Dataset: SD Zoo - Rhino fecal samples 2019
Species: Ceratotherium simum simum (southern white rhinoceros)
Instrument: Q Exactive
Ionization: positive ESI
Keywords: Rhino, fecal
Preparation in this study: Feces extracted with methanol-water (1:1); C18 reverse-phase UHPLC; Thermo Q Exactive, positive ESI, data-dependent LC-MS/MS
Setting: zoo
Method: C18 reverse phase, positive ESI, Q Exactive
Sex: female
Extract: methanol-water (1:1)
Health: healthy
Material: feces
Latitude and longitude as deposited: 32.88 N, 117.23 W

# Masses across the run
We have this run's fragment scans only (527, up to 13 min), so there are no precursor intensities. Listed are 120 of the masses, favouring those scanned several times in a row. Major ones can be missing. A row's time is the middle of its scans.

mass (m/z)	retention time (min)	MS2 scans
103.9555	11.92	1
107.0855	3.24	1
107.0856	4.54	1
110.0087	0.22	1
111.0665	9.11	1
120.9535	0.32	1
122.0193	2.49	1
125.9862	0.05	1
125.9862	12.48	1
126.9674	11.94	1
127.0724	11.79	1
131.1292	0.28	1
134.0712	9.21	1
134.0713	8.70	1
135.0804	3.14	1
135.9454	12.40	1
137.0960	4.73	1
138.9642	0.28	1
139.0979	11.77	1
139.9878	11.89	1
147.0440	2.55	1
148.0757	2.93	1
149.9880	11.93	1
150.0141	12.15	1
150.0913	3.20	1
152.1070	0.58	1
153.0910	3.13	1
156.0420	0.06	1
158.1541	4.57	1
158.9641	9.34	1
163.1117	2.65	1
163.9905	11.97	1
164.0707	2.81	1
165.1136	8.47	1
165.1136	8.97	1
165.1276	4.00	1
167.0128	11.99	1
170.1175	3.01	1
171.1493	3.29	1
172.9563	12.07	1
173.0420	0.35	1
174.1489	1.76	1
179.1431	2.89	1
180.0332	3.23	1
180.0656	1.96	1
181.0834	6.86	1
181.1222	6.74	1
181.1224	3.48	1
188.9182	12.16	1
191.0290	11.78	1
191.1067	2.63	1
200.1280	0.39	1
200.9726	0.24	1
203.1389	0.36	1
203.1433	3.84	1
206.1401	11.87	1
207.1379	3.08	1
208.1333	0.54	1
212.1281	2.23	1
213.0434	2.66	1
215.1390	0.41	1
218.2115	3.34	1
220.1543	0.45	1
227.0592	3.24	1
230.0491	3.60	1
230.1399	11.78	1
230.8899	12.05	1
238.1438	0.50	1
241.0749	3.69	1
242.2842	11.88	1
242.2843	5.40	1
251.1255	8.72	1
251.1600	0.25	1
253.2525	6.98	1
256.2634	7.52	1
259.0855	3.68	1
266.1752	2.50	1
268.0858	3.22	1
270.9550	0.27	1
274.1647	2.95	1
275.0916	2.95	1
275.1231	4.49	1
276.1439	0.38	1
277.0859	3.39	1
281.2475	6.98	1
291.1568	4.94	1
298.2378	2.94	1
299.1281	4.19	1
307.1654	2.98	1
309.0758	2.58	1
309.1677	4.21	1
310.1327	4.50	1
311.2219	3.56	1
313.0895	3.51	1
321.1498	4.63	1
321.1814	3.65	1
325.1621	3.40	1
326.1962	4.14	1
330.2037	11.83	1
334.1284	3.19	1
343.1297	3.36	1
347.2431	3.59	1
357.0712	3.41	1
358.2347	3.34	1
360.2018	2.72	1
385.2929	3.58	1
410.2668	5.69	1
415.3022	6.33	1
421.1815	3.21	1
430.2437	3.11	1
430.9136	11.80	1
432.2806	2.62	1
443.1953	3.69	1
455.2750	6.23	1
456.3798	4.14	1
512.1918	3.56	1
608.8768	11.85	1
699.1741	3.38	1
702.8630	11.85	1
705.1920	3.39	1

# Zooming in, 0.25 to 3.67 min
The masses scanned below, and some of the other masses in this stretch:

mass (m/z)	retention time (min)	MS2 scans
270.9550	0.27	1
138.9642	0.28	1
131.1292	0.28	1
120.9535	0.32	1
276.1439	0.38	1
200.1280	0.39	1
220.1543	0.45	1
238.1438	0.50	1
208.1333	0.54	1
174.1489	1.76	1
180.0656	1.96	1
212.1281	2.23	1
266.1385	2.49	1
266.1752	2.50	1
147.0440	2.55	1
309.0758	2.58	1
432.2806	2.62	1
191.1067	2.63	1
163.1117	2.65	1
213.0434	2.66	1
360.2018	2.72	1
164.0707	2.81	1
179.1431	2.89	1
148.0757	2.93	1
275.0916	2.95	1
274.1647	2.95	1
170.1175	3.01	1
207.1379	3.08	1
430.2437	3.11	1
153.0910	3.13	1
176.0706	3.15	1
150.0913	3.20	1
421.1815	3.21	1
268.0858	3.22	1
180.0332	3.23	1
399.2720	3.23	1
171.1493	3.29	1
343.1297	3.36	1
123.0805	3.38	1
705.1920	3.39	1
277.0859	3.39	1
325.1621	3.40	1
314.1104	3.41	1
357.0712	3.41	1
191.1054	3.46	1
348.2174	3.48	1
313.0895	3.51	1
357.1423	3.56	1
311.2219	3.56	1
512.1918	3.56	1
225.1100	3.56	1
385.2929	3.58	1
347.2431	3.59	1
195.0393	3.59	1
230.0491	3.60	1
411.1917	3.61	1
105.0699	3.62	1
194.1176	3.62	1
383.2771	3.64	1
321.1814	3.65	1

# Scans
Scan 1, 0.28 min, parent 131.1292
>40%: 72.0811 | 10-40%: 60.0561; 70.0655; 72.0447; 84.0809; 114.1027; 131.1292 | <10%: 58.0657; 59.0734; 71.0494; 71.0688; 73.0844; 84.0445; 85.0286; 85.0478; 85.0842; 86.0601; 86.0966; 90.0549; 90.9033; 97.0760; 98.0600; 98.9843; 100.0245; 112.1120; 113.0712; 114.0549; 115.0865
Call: C5H14N4, [M+H]+: Agmatine or an isomer (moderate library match). N=C(N)NCCCCN.
Assigned peaks: 72.0811 = C4H10N+; 114.1027 = C5H12N3+; 131.1292 = precursor

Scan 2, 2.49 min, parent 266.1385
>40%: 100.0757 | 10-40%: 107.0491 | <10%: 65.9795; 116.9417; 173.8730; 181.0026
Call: Best ion formula, uncertain: C14H20NO4+.
Assigned peaks: 100.0757 = C5H10NO+; 107.0491 = C7H7O+

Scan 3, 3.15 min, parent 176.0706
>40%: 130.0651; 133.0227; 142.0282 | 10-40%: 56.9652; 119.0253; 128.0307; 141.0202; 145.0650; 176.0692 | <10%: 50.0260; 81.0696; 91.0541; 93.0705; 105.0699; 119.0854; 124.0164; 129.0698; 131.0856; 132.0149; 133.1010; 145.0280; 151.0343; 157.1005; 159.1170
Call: Ion C10H10NO2+, likely [M+H]+ of C10H9NO2; structure open.
Chance of each structure for C10H9NO2 [M+H]+: Indole-3-acetic acid, O=C(O)Cc1c[nH]c2ccccc12, p=37%; 1,2-dihydroquinoline-2-carboxylic acid, O=C(O)C1C=Cc2ccccc2N1, p=4%; not listed, p=59%
Assigned peaks: 93.0705 = C7H9+; 105.0699 = C8H9+; 130.0651 = C9H8N+; 145.0280 = C9H5O2+; 176.0692 = precursor

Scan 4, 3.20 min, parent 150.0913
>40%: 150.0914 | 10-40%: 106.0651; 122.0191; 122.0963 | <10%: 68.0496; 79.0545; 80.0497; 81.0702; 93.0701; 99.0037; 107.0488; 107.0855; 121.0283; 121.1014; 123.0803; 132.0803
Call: The ion is C9H12NO+.
Assigned peaks: 68.0496 = C4H6N+; 79.0545 = C6H7+; 80.0497 = C5H6N+; 81.0702 = C6H9+; 93.0701 = C7H9+; 106.0651 = C7H8N+; 107.0488 = C7H7O+; 107.0855 = C8H11+; 122.0963 = C8H12N+; 123.0803 = C8H11O+; 132.0803 = C9H10N+; 150.0914 = precursor

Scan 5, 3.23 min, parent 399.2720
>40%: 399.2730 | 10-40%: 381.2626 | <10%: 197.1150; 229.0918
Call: Ion C20H40NaO6+, likely [M+Na]+ of C20H40O6; structure open.
Chance of each structure for C20H40O6 [M+Na]+: 3,8,12,13-tetrahydroxy-10,14-dimethyloctadecanoic acid, CCCCC(C)C(O)C(O)CC(C)CC(O)CCCCC(O)CC(=O)O, p=5%; 3,6,8,11-Tetrahydroxy-16,17-dimethyloctadecanoic acid, CC(C)C(C)CCCCC(O)CCC(O)CC(O)CCC(O)CC(=O)O, p=5%; not listed, p=90%
Assigned peaks: 197.1150 = C9H18NaO3+; 381.2626 = C20H38NaO5+; 399.2730 = precursor

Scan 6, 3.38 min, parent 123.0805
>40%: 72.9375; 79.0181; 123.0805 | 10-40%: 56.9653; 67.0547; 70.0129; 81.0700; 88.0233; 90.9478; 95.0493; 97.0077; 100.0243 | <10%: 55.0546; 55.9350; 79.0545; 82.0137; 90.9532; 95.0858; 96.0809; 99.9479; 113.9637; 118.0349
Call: Ion C8H11O+, likely [M+H]+ of C8H10O; structure open.

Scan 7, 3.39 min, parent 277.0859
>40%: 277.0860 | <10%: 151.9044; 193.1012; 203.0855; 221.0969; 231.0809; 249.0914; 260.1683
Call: The ion is C18H13O3+.
Assigned peaks: 193.1012 = C15H13+; 203.0855 = C16H11+; 221.0969 = C16H13O+; 231.0809 = C17H11O+; 249.0914 = C17H13O2+; 277.0860 = precursor

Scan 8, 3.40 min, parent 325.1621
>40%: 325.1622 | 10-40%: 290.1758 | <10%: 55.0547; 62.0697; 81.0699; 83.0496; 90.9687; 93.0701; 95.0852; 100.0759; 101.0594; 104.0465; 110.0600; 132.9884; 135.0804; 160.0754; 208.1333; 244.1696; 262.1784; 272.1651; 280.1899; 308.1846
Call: Best ion formula, uncertain: C15H26NaO6+. A better scan would help confirm this.

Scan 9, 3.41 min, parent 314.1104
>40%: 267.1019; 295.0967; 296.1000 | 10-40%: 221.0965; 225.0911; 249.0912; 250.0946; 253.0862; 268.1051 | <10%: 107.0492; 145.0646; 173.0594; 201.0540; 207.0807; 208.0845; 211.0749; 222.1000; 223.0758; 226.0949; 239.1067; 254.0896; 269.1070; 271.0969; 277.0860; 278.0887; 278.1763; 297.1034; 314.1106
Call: Best ion formula, uncertain: C18H17O5+. The selected precursor is its M+1 isotope peak.

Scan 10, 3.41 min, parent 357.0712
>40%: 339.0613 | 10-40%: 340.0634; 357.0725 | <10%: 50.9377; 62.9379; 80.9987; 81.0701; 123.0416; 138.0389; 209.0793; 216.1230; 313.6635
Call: Losses from the precursor: H2O to 339.0613. Small ions: 81.0701 C6H9+. Formula: undetermined. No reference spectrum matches.

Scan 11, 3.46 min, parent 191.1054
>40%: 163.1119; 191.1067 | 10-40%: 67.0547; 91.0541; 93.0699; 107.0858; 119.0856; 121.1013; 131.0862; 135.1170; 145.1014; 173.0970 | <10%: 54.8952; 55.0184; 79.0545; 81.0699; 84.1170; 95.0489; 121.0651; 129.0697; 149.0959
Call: Losses from the precursor: C2H2O to 149.0959. Small ions: 163.1119 C11H15O+, 149.0959 C10H13O+, 145.1014 C11H13+, 135.1170 C10H15+, 129.0697 C10H9+, 121.1013 C9H13+, 121.0651 C8H9O+, 119.0856 C9H11+, 107.0858 C8H11+, 95.0489 C6H7O+, 93.0699 C7H9+, 91.0541 C7H7+, 81.0699 C6H9+, 79.0545 C6H7+, 67.0547 C5H7+, 55.0184 C3H3O+. Commonly read as 91.0541 (benzyl or tropylium), though other structures fit. Formula: undetermined. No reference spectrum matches.

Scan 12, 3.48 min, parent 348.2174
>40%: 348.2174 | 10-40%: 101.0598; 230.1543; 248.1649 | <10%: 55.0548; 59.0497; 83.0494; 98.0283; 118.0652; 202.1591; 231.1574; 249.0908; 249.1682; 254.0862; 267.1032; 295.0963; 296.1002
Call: Best ion formula, uncertain: C20H30NO4+.
Chance of each structure for C20H30NO4 [M]+: O=C(O)CCCCCCCC=Cc1cccc[n+]1CCCCC(=O)O (in silico), p=13%; O=C(O)CCCCCCCC=Cc1ccc[n+](CCCCC(=O)O)c1 (in silico), p=4%; not listed, p=83%
Assigned peaks: 55.0548 = C4H7+; 59.0497 = C3H7O+; 83.0494 = C5H7O+; 101.0598 = C5H9O2+; 118.0652 = C8H8N+; 202.1591 = C14H20N+; 230.1543 = C15H20NO+; 248.1649 = C15H22NO2+; 348.2174 = precursor

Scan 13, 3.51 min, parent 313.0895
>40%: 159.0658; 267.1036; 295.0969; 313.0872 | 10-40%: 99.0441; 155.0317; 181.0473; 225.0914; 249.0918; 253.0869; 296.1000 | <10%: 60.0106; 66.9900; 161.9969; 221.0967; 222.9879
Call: Losses from the precursor: C5H8O4 to 181.0473. Small ions: 159.0658 C7H11O4+, 99.0441 C5H7O2+. Formula: undetermined. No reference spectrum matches.

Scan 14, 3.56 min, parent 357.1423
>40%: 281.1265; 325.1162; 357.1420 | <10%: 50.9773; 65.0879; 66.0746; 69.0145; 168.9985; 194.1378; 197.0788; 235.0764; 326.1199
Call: Ion C17H22N2NaO5+, likely [M+Na]+ of C17H22N2O5; structure open.
Assigned peaks: 197.0788 = C8H14NaO4+; 235.0764 = C16H11O2+; 281.1265 = C15H18N2NaO2+; 325.1162 = C16H18N2NaO4+; 357.1420 = precursor

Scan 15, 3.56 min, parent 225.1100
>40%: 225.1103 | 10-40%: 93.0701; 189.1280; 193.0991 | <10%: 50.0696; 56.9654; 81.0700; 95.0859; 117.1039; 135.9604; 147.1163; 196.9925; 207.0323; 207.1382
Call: Best ion formula, uncertain: C10H18NaO4+. A better scan would help confirm this.

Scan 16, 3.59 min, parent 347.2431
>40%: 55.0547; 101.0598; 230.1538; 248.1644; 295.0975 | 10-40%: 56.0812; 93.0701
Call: Best ion formula, uncertain: C18H35O6+. A better scan would help confirm this. Much of the strong signal is not assigned to this ion.

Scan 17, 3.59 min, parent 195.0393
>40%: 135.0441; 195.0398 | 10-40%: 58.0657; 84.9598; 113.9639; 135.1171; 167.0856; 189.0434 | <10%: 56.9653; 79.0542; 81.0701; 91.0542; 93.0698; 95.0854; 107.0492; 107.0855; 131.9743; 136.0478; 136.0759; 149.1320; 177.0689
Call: Formula: undetermined. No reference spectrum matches.

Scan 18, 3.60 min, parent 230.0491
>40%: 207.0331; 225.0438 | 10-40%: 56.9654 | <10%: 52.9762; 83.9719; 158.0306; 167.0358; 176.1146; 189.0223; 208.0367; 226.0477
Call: Reads as siloxane background ion.

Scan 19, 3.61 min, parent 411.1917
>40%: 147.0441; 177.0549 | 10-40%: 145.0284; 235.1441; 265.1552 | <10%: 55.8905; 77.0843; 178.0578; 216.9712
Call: Likely COc1cc(C=CC(=O)NCCCCNC(=O)C=Cc2ccc(O)cc2)ccc1O (C23H26N2O5, [M+H]+).
Chance of each structure for C23H26N2O5 [M+H]+: COc1cc(C=CC(=O)NCCCCNC(=O)C=Cc2ccc(O)cc2)ccc1O, p=71%; Coumaroyl feruloylputrescine, COc1cc(C=CC(=O)N(CCCCN)C(=O)C=Cc2ccc(O)cc2)ccc1O, p=4%; not listed, p=25%
Assigned peaks: 145.0284 = C9H5O2+; 147.0441 = C9H7O2+ coumaroyl acylium; 177.0549 = C10H9O3+ feruloyl acylium; 235.1441 = C13H19N2O2+ (piece *NCCCCNC(=O)C=Cc1ccc(O)cc1); 265.1552 = C14H21N2O3+

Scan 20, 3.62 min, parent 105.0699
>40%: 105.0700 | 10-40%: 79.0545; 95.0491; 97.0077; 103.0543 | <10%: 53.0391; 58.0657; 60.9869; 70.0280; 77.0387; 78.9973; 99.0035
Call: The ion is C8H9+.

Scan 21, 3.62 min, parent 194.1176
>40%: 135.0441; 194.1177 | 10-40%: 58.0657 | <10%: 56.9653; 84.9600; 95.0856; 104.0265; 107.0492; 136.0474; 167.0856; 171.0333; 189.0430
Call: Tentatively (4-carboxyphenyl)methyl-trimethylazanium, C[N+](C)(C)Cc1ccc(C(=O)O)cc1 (C11H16NO2, [M]+).
Chance of each structure for C11H16NO2 [M]+: (4-carboxyphenyl)methyl-trimethylazanium, C[N+](C)(C)Cc1ccc(C(=O)O)cc1, p=56%; (3-carboxyphenyl)methyl-trimethylazanium, C[N+](C)(C)Cc1cccc(C(=O)O)c1, p=6%; not listed, p=38%
Assigned peaks: 58.0657 = C3H8N+; 107.0492 = C7H7O+; 135.0441 = C8H7O2+; 194.1177 = precursor

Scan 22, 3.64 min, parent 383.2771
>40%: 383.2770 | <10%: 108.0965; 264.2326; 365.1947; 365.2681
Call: Best ion formula, uncertain: C20H40NaO5+. A better scan would help confirm this.

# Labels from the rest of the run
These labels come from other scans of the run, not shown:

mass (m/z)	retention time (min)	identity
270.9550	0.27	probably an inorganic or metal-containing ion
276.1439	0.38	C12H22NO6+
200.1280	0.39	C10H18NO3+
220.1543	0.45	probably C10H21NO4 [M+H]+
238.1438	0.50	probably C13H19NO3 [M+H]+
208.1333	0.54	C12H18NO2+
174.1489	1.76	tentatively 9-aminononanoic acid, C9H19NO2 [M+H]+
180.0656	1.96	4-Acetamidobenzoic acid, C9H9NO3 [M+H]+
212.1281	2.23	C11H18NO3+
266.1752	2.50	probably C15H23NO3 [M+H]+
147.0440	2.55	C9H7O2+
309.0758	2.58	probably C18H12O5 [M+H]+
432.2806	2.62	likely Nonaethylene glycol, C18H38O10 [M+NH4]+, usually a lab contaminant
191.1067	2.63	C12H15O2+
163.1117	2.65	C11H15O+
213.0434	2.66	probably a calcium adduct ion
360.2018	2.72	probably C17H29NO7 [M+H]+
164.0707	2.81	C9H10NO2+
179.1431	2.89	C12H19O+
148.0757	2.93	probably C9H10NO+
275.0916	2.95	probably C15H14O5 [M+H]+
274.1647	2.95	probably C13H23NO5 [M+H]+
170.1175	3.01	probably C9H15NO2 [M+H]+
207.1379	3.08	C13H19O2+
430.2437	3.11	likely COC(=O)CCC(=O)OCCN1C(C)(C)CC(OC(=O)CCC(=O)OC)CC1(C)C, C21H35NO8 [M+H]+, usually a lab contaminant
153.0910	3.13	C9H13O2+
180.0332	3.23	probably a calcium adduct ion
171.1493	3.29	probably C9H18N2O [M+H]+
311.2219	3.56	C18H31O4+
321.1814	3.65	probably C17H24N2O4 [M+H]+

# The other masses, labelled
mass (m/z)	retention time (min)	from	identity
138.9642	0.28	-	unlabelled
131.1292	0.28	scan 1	tentatively Agmatine or an isomer, C5H14N4 [M+H]+
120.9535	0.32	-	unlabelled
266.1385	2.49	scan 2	tentatively C14H20NO4+
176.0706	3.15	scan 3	probably C10H9NO2 [M+H]+
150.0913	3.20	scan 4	C9H12NO+
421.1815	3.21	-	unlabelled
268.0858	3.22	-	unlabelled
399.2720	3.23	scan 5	probably C20H40O6 [M+Na]+
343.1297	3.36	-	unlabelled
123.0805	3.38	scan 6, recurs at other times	probably C8H10O [M+H]+ (perhaps background, or a peak's tail)
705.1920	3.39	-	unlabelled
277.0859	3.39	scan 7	C18H13O3+
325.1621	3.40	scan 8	tentatively C15H26NaO6+
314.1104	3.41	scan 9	perhaps an isotope peak of C18H17O5+
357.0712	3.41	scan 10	unlabelled
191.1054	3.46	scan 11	unlabelled
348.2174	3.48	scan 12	tentatively C20H30NO4+
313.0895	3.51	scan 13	unlabelled
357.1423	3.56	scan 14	probably C17H22N2O5 [M+Na]+
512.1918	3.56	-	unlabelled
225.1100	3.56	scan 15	tentatively C10H18NaO4+
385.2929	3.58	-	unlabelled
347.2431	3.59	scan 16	tentatively C18H35O6+ (the spectrum may be mixed)
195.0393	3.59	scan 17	unlabelled
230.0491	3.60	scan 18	probably a siloxane background ion
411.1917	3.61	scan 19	likely COc1cc(C=CC(=O)NCCCCNC(=O)C=Cc2ccc(O)cc2)ccc1O, C23H26N2O5 [M+H]+
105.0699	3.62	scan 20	probably C8H9+
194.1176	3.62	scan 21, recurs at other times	tentatively (4-carboxyphenyl)methyl-trimethylazanium, C11H16NO2 [M]+, usually a lab contaminant (perhaps background, or a peak's tail)
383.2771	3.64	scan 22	tentatively C20H40NaO5+